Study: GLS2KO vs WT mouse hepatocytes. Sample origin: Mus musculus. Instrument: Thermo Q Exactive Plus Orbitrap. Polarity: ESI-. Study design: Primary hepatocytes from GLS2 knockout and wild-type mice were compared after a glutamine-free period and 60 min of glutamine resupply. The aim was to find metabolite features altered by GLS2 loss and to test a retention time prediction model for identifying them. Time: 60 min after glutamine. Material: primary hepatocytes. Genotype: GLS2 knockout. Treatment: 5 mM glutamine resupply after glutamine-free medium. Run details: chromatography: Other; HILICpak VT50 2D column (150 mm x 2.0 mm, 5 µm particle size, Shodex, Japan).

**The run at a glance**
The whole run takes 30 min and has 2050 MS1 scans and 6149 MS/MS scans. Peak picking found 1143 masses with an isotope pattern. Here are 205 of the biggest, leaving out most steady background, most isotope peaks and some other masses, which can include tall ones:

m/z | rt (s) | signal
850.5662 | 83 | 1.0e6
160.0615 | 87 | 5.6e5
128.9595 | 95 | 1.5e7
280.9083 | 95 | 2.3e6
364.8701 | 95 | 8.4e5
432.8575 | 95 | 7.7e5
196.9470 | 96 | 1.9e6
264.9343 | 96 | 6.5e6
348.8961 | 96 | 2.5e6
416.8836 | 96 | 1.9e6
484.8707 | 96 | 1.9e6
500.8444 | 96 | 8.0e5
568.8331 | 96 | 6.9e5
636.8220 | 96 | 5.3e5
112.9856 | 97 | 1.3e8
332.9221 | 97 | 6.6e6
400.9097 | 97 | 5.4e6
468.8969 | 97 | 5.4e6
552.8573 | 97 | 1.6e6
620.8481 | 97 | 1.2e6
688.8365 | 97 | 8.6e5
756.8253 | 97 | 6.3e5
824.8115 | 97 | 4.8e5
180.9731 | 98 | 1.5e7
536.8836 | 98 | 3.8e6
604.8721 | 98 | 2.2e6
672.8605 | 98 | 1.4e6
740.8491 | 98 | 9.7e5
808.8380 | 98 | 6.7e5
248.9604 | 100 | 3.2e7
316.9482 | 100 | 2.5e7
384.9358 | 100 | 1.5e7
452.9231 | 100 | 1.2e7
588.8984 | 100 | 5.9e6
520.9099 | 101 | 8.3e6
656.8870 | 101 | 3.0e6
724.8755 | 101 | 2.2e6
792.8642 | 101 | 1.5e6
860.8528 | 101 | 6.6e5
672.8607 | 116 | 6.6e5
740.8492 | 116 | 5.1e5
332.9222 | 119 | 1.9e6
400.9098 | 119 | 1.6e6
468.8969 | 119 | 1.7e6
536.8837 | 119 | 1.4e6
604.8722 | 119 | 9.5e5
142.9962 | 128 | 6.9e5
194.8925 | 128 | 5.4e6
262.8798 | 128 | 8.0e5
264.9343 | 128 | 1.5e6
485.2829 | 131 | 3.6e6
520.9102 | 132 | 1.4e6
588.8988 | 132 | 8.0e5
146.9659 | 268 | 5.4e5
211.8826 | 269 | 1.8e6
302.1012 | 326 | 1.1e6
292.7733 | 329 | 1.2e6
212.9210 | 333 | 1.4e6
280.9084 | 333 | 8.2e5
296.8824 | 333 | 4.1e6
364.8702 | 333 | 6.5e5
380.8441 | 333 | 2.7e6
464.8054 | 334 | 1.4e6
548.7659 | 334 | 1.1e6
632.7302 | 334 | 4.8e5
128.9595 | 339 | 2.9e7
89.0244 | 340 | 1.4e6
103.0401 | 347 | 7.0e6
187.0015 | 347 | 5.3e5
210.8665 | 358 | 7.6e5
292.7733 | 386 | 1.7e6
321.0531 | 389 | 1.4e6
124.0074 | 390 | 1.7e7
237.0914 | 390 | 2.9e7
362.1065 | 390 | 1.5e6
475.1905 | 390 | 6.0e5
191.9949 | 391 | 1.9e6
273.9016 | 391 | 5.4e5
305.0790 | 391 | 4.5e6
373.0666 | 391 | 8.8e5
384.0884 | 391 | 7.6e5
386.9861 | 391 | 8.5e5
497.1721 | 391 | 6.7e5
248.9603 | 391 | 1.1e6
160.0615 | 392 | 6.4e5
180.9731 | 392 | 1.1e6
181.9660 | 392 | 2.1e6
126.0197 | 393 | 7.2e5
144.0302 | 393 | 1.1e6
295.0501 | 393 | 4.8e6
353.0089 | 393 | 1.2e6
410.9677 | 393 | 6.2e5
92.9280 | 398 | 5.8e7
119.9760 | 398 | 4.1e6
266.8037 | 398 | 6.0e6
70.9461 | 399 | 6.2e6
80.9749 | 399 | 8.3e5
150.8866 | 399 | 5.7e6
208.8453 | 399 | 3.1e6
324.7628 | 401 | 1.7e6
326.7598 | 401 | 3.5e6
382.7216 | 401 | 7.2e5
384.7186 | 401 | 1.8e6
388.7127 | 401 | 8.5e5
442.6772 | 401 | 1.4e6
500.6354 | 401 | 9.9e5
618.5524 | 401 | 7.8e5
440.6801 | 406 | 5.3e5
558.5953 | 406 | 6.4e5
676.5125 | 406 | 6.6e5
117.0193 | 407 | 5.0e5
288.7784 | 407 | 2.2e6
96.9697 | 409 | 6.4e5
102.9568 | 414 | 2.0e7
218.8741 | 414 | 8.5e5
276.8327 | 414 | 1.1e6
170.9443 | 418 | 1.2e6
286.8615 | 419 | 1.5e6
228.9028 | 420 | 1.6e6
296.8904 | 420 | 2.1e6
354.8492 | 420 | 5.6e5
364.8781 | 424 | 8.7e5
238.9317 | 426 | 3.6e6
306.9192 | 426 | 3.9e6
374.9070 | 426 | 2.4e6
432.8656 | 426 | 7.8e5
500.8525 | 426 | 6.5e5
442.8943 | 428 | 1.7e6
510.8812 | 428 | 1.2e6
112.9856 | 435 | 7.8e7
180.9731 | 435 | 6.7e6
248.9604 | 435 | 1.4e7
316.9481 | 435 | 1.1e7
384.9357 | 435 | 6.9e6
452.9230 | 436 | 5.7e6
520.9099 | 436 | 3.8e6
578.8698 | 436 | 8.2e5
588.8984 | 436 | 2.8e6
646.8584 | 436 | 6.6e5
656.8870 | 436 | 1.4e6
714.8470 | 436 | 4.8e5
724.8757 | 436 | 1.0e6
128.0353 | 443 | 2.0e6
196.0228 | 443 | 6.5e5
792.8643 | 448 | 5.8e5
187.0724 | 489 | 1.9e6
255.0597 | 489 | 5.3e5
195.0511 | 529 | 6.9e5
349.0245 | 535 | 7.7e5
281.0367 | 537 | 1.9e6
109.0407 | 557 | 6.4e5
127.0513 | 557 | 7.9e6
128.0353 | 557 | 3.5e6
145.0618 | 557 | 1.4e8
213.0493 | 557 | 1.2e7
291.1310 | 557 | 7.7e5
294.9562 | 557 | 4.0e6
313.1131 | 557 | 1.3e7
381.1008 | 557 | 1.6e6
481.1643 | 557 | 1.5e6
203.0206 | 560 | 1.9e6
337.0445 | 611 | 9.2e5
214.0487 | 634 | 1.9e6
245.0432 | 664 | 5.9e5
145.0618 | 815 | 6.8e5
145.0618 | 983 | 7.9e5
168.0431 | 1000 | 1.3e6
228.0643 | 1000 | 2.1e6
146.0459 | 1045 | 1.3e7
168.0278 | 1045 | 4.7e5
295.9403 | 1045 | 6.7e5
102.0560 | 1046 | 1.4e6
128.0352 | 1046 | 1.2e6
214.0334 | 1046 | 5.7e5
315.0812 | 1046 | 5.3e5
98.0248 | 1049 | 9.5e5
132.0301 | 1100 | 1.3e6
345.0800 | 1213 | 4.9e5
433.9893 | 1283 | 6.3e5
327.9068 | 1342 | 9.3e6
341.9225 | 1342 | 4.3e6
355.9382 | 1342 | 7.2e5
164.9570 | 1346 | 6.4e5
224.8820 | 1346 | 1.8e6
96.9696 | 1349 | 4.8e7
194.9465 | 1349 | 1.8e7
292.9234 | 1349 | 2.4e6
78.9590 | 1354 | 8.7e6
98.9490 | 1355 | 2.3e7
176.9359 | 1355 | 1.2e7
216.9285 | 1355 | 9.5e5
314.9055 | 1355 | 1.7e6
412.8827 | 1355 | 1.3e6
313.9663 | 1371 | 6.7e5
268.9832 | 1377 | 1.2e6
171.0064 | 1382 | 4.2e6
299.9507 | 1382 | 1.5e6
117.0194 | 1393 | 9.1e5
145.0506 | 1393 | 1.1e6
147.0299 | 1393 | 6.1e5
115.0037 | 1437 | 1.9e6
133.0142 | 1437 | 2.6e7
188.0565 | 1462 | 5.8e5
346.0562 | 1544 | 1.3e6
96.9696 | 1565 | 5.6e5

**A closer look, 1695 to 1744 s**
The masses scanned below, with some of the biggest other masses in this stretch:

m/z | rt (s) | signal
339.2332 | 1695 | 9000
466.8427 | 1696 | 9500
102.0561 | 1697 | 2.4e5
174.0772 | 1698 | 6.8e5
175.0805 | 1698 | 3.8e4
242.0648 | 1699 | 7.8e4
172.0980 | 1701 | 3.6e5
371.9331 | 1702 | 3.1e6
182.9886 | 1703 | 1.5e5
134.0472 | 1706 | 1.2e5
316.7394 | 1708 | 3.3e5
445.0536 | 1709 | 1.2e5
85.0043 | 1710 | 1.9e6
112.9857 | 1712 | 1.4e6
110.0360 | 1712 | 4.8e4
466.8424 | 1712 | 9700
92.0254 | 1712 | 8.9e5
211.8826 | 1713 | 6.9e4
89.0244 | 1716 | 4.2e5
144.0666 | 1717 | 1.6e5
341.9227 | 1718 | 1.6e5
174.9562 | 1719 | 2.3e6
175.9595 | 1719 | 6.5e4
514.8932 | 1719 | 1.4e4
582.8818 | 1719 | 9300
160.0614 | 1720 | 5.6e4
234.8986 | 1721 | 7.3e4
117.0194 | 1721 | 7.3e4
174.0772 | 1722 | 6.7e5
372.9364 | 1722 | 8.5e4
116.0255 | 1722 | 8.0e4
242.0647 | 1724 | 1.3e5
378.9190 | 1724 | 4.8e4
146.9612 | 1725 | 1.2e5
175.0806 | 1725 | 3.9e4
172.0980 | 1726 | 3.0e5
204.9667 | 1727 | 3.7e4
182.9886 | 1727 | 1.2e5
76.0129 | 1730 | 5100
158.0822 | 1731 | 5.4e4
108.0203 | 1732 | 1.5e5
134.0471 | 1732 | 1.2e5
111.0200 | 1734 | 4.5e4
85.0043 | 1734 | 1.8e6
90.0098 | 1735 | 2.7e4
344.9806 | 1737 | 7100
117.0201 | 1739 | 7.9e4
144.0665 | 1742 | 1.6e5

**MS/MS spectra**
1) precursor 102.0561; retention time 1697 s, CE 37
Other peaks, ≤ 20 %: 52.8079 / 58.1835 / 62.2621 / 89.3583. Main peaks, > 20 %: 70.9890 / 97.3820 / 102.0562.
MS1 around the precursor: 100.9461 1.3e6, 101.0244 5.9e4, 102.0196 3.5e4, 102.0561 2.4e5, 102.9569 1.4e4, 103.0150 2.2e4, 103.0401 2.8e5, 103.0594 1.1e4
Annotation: Ion formula C4H8NO2-; adduct and structure open. Possibly formed in the source. Some main peaks are unassigned, so the spectrum may be mixed.

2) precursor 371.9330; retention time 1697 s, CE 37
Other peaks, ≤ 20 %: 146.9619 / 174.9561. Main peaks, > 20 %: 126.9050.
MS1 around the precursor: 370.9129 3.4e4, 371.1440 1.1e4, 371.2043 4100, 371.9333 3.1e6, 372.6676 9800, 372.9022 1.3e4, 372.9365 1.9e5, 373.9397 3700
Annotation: Reads as inorganic or metal-containing ion. (p = 0.80)

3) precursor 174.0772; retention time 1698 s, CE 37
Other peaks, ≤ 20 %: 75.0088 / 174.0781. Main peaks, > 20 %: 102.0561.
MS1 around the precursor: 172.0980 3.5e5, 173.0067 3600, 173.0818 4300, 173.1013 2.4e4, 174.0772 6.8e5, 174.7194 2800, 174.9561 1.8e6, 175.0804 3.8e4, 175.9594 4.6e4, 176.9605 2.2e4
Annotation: C7H12NO4-; most likely C7H13NO4 as [M-H]-. No structure assigned. (p = 0.98). Class: Carboxylic acids and derivatives.
Peak formulas, by exact mass:
  174.0781 precursor
  102.0561 C4H8NO2- loss of C3H4O2
  75.0088 C2H3O3- loss of C5H9NO

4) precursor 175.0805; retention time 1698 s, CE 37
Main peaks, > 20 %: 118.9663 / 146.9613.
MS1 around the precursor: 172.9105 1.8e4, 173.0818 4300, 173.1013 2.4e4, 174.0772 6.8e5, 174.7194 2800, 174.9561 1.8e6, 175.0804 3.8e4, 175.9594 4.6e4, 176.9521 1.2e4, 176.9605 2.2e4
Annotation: Ion formula C7H12NO4-; adduct and structure open. What was isolated is the M+1 isotope of that ion. The spectrum may be mixed.

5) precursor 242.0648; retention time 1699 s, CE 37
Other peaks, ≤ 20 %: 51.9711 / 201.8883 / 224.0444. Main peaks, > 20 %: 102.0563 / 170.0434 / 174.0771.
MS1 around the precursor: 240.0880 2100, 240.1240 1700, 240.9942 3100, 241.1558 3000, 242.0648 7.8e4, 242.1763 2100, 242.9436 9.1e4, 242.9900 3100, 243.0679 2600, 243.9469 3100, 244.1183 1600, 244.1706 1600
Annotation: C8H13NNaO6-; most likely C7H13NO4 as [M-H+HCOONa]-. No structure assigned. (p = 0.92). Class: Carboxylic acids and derivatives. This ion alone may not settle the call.
Peak formulas, by exact mass:
  174.0771 C7H12NO4- loss of CHNaO2
  170.0434 C5H9NNaO4- loss of C3H4O2
  102.0563 C4H8NO2- loss of C4H5NaO4

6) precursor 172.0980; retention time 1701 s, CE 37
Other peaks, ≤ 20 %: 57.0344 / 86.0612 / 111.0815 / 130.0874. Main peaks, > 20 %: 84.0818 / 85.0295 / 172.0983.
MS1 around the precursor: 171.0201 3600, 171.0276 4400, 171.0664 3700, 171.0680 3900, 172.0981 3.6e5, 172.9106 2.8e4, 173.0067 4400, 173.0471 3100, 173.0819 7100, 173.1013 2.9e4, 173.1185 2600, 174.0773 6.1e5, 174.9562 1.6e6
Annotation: C8H14NO3-; most likely C8H15NO3 as [M-H]-. No structure assigned. (p = 0.99).
Peak formulas, by exact mass:
  172.0983 precursor
  130.0874 C6H12NO2- loss of C2H2O
  111.0815 C7H11O- loss of CH3NO2
  86.0612 C4H8NO- loss of C4H6O2
  85.0295 C4H5O2- loss of C4H9NO
  84.0818 C5H10N- loss of C3H4O3
  57.0344 C3H5O- loss of C5H9NO2
Chance of each structure for C8H15NO3 [M-H]-:
  CC(C)(C(=O)O)N1CCOCC1, p=33%
  other, p=67%

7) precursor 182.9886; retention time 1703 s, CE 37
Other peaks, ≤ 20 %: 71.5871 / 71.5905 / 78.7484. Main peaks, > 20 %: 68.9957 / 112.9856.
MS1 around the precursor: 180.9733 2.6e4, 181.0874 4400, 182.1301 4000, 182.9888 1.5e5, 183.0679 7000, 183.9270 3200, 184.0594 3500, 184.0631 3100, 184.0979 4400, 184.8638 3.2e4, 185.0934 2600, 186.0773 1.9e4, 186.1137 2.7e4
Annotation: Ion formula C3HF6O2-; adduct and structure open. (p = 0.99). Class: Organooxygen compounds.
Peak formulas, by exact mass:
  112.9856 C2F3O2- loss of CHF3
  68.9957 CF3- loss of C2HF3O2

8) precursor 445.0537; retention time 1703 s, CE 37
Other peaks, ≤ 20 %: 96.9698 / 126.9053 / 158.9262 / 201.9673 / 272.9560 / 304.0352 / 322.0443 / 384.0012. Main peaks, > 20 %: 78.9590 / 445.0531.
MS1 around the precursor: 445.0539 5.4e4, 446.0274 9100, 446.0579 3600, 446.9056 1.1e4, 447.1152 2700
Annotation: Level 2: Cdp-ethanolamine | C11H20N4O11P2 | [M-H]- | NCCOP(=O)(O)OP(=O)(O)OCC1OC(n2ccc(N)nc2=O)C(O)C1O No standard was run, so an isomer is possible. Compound class: Nucleosides, nucleotides, and analogues / Pyrimidine nucleotides.
Peak formulas, by exact mass:
  445.0531 precursor
  384.0012 C9H12N3O10P2- (*P(=O)(O)OP(=O)(O)OCC1OC(n2ccc(N)nc2=O)C(O)C1O)
  322.0443 C9H13N3O8P- (*OP(=O)(O)OCC1OC(n2ccc(N)nc2=O)C(O)C1O)
  201.9673 C2H6NO6P2-
  96.9698 H2O4P- dihydrogen phosphate
  78.9590 O3P- metaphosphate

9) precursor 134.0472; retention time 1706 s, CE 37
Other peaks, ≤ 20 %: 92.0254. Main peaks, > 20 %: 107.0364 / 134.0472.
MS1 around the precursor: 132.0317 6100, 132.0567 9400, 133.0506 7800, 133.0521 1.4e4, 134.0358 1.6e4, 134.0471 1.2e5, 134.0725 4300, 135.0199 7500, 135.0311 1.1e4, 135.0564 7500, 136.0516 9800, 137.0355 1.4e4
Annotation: Ion formula C5H4N5-; adduct and structure open. (p = 1.00).
Peak formulas, by exact mass:
  134.0472 precursor
  107.0364 C4H3N4- loss of HCN
  92.0254 C4H2N3- loss of CH2N2

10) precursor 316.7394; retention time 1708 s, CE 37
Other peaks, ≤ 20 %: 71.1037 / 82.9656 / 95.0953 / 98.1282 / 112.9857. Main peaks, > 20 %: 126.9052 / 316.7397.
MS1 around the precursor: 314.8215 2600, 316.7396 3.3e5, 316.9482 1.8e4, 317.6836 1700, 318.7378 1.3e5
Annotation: Reads as inorganic or metal-containing ion. (p = 0.80)

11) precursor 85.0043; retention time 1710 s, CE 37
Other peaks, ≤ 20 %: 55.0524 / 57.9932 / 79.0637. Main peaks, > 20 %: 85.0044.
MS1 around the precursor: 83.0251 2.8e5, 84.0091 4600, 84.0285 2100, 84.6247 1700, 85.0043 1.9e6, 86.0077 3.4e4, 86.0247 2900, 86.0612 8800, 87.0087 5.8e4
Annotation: C2HN2O2-; most likely C2H2N2O2 as [M-H]-. No structure assigned. (p = 0.93).
Peak formulas, by exact mass:
  85.0044 precursor
  57.9932 CNO2- loss of HCN
Chance of each structure for C2H2N2O2 [M-H]-:
  1-cyano-N-hydroxyformamide, N#CC(=O)NO, p=24%
  other, p=76%

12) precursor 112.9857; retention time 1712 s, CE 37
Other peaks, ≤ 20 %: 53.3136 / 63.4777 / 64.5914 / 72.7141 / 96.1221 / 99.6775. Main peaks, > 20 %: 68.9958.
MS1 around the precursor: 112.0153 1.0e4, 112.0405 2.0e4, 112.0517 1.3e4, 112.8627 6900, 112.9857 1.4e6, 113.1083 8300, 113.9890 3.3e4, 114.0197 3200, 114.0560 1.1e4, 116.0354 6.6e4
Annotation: C2F3O2-; most likely C2HF3O2 as [M-H]-. No structure assigned. (p = 0.78).
Peak formulas, by exact mass:
  68.9958 CF3- loss of CO2
Chance of each structure for C2HF3O2 [M-H]-:
  Trifluoroacetic acid, O=C(O)C(F)(F)F, p=49%
  2,2-difluoro-2-hydroxyacetyl fluoride, O=C(F)C(O)(F)F, p=6%
  3,3,4-trifluorodioxetane, FC1OOC1(F)F, p=4%
  other, p=41%

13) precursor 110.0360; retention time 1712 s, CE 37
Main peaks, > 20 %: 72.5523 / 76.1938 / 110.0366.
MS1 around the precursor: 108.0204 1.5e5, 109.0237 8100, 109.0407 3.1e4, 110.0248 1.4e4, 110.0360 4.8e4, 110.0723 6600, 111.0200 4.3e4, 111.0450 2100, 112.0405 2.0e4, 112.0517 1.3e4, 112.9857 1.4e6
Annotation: Ion formula C4H4N3O-; adduct and structure open. This ion alone may not settle the call. Some main peaks are unassigned, so the spectrum may be mixed.

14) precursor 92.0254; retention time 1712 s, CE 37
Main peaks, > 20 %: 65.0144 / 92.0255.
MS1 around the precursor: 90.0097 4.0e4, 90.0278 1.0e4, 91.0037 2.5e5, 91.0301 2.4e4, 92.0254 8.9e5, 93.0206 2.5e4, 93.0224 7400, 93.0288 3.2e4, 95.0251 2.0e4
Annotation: C4H2N3-; most likely C4H3N3 as [M-H]-. No structure assigned. (p = 0.99). Class: Organonitrogen compounds.
Peak formulas, by exact mass:
  92.0255 precursor
  65.0144 C3HN2- loss of HCN
Chance of each structure for C4H3N3 [M-H]-:
  2-(aminomethylidene)propanedinitrile, N#CC(C#N)=CN, p=29%
  2-aminobut-2-enedinitrile, N#CC=C(N)C#N, p=5%
  1H-pyrazole-4-carbonitrile, N#Cc1cn[nH]c1, p=4%
  other, p=62%

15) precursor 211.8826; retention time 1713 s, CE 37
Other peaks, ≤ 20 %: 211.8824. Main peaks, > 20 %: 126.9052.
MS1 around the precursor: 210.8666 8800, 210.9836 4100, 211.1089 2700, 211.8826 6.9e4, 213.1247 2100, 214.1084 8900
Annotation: Reads as inorganic or metal-containing ion. (p = 0.65)

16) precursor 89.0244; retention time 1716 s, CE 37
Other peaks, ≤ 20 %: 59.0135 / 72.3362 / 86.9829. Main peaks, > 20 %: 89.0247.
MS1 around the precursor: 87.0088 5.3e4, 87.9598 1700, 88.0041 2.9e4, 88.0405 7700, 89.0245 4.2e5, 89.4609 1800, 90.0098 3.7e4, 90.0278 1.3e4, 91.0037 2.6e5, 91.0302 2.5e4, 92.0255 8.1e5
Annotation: C3H5O3-; most likely C3H6O3 as [M-H]-. No structure assigned.

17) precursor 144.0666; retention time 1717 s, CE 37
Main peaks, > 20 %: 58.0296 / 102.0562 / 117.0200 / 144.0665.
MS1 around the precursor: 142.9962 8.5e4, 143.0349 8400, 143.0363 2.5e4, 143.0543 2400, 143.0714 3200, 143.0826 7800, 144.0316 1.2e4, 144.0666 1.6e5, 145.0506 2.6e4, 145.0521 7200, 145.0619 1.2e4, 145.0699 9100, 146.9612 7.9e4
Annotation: C6H10NO3-; most likely C6H11NO3 as [M-H]-. No structure assigned. (p = 1.00). Class: Carboxylic acids and derivatives.
Peak formulas, by exact mass:
  144.0665 precursor
  102.0562 C4H8NO2- loss of C2H2O
  58.0296 C2H4NO- loss of C4H6O2
Chance of each structure for C6H11NO3 [M-H]-:
  4-acetamidobutanoate, CC(=O)NCCCC(=O)O, p=31%
  3-acetamidobutanoic acid, CC(=O)NC(C)CC(=O)O, p=12%
  2-acetamidobutanoic acid, CCC(NC(C)=O)C(=O)O, p=6%
  other, p=51%

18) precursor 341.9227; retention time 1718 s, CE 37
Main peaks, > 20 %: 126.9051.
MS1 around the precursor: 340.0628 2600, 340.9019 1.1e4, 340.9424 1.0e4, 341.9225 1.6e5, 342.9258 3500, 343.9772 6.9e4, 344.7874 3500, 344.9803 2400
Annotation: Reads as inorganic or metal-containing ion. (p = 0.65)

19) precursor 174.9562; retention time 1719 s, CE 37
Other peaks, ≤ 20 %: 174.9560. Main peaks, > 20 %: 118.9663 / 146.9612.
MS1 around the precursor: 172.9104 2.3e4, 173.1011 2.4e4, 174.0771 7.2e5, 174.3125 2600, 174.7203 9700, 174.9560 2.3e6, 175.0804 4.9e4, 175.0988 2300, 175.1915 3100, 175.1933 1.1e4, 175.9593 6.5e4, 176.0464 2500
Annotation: Reads as inorganic or metal-containing ion. (p = 0.80)

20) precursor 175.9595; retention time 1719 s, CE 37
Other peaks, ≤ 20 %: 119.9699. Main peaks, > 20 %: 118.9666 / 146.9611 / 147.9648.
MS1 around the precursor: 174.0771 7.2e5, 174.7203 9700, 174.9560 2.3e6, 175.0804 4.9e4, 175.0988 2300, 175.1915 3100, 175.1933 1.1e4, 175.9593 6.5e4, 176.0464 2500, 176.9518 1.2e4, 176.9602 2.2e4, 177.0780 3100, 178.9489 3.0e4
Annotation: Reads as inorganic or metal-containing ion. (p = 0.80)

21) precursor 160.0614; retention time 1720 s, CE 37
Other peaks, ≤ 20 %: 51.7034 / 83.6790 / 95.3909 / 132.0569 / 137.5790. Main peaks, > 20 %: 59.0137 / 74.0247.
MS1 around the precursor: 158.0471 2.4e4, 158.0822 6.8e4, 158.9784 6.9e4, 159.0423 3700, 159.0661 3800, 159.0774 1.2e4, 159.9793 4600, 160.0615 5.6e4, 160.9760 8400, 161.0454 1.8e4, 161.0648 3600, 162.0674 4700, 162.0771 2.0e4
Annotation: Ion formula C6H10NO4-; adduct and structure open. (p = 0.98).
Peak formulas, by exact mass:
  74.0247 C2H4NO2- loss of C4H6O2
  59.0137 C2H3O2- loss of C4H7NO2

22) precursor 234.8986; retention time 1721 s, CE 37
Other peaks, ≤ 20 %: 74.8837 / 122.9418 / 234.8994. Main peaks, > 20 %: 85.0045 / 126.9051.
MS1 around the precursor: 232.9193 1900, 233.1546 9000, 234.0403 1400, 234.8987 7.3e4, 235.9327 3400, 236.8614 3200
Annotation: Reads as inorganic or metal-containing ion. (p = 0.65)

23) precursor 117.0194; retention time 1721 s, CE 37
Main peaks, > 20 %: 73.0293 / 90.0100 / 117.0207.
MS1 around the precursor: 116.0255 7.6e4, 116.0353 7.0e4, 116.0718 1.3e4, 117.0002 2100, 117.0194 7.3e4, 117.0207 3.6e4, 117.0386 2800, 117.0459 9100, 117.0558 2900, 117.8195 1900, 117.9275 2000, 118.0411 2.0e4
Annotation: C4H5O4-; most likely C4H6O4 as [M-H]-. No structure assigned. (p = 0.99).
Peak formulas, by exact mass:
  117.0207 precursor
  73.0293 C3H5O2- loss of CO2
Chance of each structure for C4H6O4 [M-H]-:
  Succinic acid, O=C(O)CCC(=O)O, p=30%
  Methylmalonic acid, CC(C(=O)O)C(=O)O, p=4%
  other, p=66%

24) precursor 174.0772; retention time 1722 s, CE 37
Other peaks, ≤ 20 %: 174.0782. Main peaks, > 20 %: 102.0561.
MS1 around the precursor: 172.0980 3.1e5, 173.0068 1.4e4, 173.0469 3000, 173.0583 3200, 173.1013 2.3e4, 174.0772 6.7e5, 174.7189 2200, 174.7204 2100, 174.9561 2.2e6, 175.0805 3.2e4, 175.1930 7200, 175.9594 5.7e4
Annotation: C7H12NO4-; most likely C7H13NO4 as [M-H]-. No structure assigned. (p = 0.98). Class: Carboxylic acids and derivatives.
Peak formulas, by exact mass:
  174.0782 precursor
  102.0561 C4H8NO2- loss of C3H4O2

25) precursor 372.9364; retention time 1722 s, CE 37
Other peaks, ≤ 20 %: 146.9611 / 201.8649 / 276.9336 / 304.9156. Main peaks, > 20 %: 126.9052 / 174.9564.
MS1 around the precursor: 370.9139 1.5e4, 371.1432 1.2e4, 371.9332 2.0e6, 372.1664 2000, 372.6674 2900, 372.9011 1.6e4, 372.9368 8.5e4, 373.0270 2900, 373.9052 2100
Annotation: Reads as inorganic or metal-containing ion. (p = 0.80)

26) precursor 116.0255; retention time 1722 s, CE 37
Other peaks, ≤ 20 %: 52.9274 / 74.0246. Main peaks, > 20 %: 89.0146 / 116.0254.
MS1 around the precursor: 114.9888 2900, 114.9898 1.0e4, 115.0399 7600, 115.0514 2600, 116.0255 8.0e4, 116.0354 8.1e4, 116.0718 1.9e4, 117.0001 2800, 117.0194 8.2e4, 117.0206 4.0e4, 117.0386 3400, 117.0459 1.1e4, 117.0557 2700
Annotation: C6H2N3-; most likely C6H3N3 as [M-H]-. No structure assigned. (p = 0.91)

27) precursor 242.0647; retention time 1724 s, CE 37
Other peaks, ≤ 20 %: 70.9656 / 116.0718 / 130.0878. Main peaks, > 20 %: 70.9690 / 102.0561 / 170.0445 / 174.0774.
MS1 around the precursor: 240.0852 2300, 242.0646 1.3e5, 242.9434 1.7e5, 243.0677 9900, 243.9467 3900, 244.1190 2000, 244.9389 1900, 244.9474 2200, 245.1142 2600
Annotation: C8H13NNaO6-; most likely C7H13NO4 as [M-H+HCOONa]-. No structure assigned. (p = 0.92). Class: Carboxylic acids and derivatives. This ion alone may not settle the call.
Peak formulas, by exact mass:
  174.0774 C7H12NO4- loss of CHNaO2
  130.0878 C6H12NO2- loss of C2HNaO4
  102.0561 C4H8NO2- loss of C4H5NaO4

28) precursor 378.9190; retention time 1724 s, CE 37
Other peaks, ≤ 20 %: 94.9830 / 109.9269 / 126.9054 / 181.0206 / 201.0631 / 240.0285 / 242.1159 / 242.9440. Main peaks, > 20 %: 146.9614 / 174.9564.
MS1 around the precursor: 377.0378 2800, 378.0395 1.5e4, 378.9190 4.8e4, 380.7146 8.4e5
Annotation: Reads as inorganic or metal-containing ion. (p = 0.80)

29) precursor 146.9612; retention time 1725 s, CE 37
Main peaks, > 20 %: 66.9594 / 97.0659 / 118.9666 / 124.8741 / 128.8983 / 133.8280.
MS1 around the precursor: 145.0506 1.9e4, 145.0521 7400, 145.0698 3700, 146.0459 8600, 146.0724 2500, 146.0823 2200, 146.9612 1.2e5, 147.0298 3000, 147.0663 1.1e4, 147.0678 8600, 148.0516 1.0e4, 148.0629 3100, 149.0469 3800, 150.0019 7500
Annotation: Reads as inorganic or metal-containing ion. (p = 0.65)

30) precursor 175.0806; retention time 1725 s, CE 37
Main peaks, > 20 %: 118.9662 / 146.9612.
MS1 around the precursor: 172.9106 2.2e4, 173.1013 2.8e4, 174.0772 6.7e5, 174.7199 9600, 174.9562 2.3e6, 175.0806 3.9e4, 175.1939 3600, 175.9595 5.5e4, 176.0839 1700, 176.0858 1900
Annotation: Ion formula C7H12NO4-; adduct and structure open. What was isolated is the M+1 isotope of that ion. The spectrum may be mixed.

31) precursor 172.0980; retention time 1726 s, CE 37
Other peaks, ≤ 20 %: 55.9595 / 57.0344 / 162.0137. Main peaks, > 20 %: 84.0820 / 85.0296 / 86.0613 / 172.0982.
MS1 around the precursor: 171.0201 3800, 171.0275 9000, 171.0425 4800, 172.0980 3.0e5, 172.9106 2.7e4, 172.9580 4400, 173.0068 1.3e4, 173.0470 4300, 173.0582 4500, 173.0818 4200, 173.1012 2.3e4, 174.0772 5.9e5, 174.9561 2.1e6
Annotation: Ion formula C8H14NO3-; adduct and structure open. (p = 1.00).
Peak formulas, by exact mass:
  172.0982 precursor
  86.0613 C4H8NO- loss of C4H6O2
  85.0296 C4H5O2- loss of C4H9NO
  84.0820 C5H10N- loss of C3H4O3
  57.0344 C3H5O- loss of C5H9NO2

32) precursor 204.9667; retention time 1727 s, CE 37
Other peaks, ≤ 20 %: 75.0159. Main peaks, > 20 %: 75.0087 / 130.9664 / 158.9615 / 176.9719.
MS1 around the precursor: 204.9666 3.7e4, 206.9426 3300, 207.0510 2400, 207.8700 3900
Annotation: Reads as inorganic or metal-containing ion. (p = 0.80)

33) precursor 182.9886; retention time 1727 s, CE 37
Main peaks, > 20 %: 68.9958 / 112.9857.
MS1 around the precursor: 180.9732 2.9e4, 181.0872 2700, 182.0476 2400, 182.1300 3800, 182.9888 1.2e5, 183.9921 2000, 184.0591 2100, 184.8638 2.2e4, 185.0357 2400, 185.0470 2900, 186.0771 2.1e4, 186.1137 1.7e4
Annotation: Ion formula C3HF6O2-; adduct and structure open. (p = 0.93).
Peak formulas, by exact mass:
  112.9857 C2F3O2- loss of CHF3
  68.9958 CF3- loss of C2HF3O2

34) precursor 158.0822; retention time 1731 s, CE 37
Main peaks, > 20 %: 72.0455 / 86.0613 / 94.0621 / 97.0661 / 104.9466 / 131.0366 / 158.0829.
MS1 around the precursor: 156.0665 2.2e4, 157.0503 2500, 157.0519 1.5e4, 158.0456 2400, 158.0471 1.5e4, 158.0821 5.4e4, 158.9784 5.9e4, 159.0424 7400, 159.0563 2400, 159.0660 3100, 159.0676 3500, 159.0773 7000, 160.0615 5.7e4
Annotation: C7H12NO3-; most likely C7H13NO3 as [M-H]-. No structure assigned. (p = 0.93).
Peak formulas, by exact mass:
  158.0829 precursor
  97.0661 C6H9O- loss of CH3NO2
  86.0613 C4H8NO- loss of C3H4O2
  72.0455 C3H6NO- loss of C4H6O2

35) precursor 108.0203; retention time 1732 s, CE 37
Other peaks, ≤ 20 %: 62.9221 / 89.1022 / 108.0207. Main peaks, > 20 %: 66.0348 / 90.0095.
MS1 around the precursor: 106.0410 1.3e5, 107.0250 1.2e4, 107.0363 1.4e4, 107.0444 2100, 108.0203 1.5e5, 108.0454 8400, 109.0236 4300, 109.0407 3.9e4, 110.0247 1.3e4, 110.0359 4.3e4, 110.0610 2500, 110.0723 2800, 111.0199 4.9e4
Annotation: C4H2N3O-; most likely C4H3N3O as [M-H]-. No structure assigned. (p = 0.73).
Peak formulas, by exact mass:
  108.0207 precursor
  90.0095 C4N3- loss of H2O

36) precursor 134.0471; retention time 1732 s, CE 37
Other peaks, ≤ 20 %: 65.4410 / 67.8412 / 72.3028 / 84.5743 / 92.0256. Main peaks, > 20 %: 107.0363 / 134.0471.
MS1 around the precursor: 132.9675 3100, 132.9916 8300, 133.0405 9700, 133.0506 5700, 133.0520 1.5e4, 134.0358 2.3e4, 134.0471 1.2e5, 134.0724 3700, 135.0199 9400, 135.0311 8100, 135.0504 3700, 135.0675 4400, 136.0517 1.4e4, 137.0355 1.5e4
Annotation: Ion formula C5H4N5-; adduct and structure open. (p = 1.00).
Peak formulas, by exact mass:
  134.0471 precursor
  107.0363 C4H3N4- loss of HCN
  92.0256 C4H2N3- loss of CH2N2

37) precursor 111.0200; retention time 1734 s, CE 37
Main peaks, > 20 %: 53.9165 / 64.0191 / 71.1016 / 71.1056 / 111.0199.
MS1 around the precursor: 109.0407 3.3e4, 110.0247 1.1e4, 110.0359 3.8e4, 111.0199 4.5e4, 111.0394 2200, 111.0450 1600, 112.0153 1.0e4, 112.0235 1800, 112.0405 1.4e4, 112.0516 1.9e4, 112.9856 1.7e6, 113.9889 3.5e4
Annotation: Ion formula C4H3N2O2-; adduct and structure open. Some main peaks are unassigned, so the spectrum may be mixed.

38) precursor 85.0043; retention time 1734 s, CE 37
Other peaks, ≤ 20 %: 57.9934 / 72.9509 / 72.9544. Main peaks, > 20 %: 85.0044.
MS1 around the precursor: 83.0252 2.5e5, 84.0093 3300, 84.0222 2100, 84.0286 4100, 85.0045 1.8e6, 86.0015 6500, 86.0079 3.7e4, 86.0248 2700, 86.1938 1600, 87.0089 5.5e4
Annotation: C2HN2O2-; most likely C2H2N2O2 as [M-H]-. No structure assigned. (p = 0.91).
Peak formulas, by exact mass:
  85.0044 precursor
  57.9934 CNO2- loss of HCN
Chance of each structure for C2H2N2O2 [M-H]-:
  1-cyano-N-hydroxyformamide, N#CC(=O)NO, p=24%
  other, p=76%

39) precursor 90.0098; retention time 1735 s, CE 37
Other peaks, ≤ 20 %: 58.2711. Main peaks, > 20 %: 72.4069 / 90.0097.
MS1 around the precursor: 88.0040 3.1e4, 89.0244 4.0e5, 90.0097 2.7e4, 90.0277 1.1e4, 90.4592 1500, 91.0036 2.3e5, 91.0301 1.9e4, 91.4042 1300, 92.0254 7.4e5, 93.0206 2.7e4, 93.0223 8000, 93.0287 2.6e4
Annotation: Best ion formula, uncertain: C4N3-. This ion alone may not settle the call.

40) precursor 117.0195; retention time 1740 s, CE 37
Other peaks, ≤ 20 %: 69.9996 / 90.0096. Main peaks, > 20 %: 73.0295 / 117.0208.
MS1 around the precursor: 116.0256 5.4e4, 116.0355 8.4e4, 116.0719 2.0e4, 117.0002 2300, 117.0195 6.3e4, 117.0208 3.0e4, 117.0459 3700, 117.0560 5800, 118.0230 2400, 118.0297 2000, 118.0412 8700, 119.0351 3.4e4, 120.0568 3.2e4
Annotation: C4H5O4-; most likely C4H6O4 as [M-H]-. No structure assigned. (p = 0.91).
Peak formulas, by exact mass:
  73.0295 C3H5O2- loss of CO2
Chance of each structure for C4H6O4 [M-H]-:
  Succinic acid, O=C(O)CCC(=O)O, p=38%
  2-(2-hydroxyoxiran-2-yl)acetic acid, O=C(O)CC1(O)CO1, p=7%
  CC(O)C(=O)C(=O)O, p=6%
  other, p=49%

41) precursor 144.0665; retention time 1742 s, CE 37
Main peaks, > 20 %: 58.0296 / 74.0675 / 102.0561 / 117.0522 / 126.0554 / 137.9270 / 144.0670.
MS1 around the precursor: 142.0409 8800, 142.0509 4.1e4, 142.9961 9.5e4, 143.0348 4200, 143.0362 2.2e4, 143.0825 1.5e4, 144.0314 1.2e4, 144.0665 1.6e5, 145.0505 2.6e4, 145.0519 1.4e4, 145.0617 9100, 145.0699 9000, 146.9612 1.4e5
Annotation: C6H10NO3-; most likely C6H11NO3 as [M-H]-. No structure assigned. (p = 0.94).
Peak formulas, by exact mass:
  144.0670 precursor
  126.0554 C6H8NO2- loss of H2O
  102.0561 C4H8NO2- loss of C2H2O
  58.0296 C2H4NO- loss of C4H6O2
Chance of each structure for C6H11NO3 [M-H]-:
  4-acetamidobutanoate, CC(=O)NCCCC(=O)O, p=21%
  2-acetamidobutanoic acid, CCC(NC(C)=O)C(=O)O, p=6%
  other, p=73%

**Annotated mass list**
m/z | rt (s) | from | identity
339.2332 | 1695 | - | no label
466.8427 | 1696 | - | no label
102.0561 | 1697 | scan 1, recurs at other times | probably C4H8NO2- (the spectrum may be mixed) (perhaps background, or a peak's tail)
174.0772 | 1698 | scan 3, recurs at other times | probably C7H13NO4 [M-H]- (perhaps background, or a peak's tail)
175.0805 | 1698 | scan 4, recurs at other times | perhaps an isotope peak of C7H12NO4- (perhaps background, or a peak's tail)
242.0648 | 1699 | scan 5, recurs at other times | probably C7H13NO4 [M-H+HCOONa]- (perhaps background, or a peak's tail)
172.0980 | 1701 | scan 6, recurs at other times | probably C8H15NO3 [M-H]- (perhaps background, or a peak's tail)
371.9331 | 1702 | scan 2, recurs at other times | probably an inorganic or metal-containing ion (perhaps background, or a peak's tail)
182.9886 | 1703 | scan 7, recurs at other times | C3HF6O2- (perhaps background, or a peak's tail)
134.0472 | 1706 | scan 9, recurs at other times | C5H4N5- (perhaps background, or a peak's tail)
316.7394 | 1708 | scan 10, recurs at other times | probably an inorganic or metal-containing ion (perhaps background, or a peak's tail)
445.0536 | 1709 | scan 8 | putatively Cdp-ethanolamine, C11H20N4O11P2 [M-H]-
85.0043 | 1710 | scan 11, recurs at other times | probably C2H2N2O2 [M-H]- (perhaps background, or a peak's tail)
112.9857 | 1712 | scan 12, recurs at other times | probably C2HF3O2 [M-H]- (perhaps background, or a peak's tail)
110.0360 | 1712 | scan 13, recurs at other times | probably C4H4N3O- (the spectrum may be mixed) (perhaps background, or a peak's tail)
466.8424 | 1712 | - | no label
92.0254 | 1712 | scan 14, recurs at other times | probably C4H3N3 [M-H]- (perhaps background, or a peak's tail)
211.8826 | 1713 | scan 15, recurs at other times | probably an inorganic or metal-containing ion (perhaps background, or a peak's tail)
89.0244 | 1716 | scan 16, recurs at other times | probably C3H6O3 [M-H]- (perhaps background, or a peak's tail)
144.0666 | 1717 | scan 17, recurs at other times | probably C6H11NO3 [M-H]- (perhaps background, or a peak's tail)
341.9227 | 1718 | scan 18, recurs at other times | probably an inorganic or metal-containing ion (perhaps background, or a peak's tail)
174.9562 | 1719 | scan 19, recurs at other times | probably an inorganic or metal-containing ion (perhaps background, or a peak's tail)
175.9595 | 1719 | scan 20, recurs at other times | probably an inorganic or metal-containing ion (perhaps background, or a peak's tail)
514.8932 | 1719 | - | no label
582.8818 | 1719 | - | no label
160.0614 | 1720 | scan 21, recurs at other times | C6H10NO4- (perhaps background, or a peak's tail)
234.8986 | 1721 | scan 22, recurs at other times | probably an inorganic or metal-containing ion (perhaps background, or a peak's tail)
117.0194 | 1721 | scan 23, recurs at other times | probably C4H6O4 [M-H]- (perhaps background, or a peak's tail)
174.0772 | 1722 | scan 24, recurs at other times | probably C7H13NO4 [M-H]- (perhaps background, or a peak's tail)
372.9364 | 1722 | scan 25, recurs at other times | probably an inorganic or metal-containing ion (perhaps background, or a peak's tail)
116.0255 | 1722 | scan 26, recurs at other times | probably C6H3N3 [M-H]- (perhaps background, or a peak's tail)
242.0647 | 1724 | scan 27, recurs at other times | probably C7H13NO4 [M-H+HCOONa]- (perhaps background, or a peak's tail)
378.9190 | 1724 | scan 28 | probably an inorganic or metal-containing ion
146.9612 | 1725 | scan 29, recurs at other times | probably an inorganic or metal-containing ion (perhaps background, or a peak's tail)
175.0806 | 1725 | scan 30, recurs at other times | perhaps an isotope peak of C7H12NO4- (perhaps background, or a peak's tail)
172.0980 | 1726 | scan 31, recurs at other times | C8H14NO3- (perhaps background, or a peak's tail)
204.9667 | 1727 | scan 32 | probably an inorganic or metal-containing ion
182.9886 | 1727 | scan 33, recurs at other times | C3HF6O2- (perhaps background, or a peak's tail)
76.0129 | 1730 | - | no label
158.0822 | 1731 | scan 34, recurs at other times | probably C7H13NO3 [M-H]- (perhaps background, or a peak's tail)
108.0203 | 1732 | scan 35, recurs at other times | probably C4H3N3O [M-H]- (perhaps background, or a peak's tail)
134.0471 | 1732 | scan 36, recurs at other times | C5H4N5- (perhaps background, or a peak's tail)
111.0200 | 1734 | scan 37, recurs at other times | probably C4H3N2O2- (the spectrum may be mixed) (perhaps background, or a peak's tail)
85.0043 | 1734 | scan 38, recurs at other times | probably C2H2N2O2 [M-H]- (perhaps background, or a peak's tail)
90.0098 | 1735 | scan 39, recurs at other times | tentatively C4N3- (perhaps background, or a peak's tail)
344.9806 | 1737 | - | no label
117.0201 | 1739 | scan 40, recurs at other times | probably C4H6O4 [M-H]- (perhaps background, or a peak's tail)
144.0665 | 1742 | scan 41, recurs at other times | probably C6H11NO3 [M-H]- (perhaps background, or a peak's tail)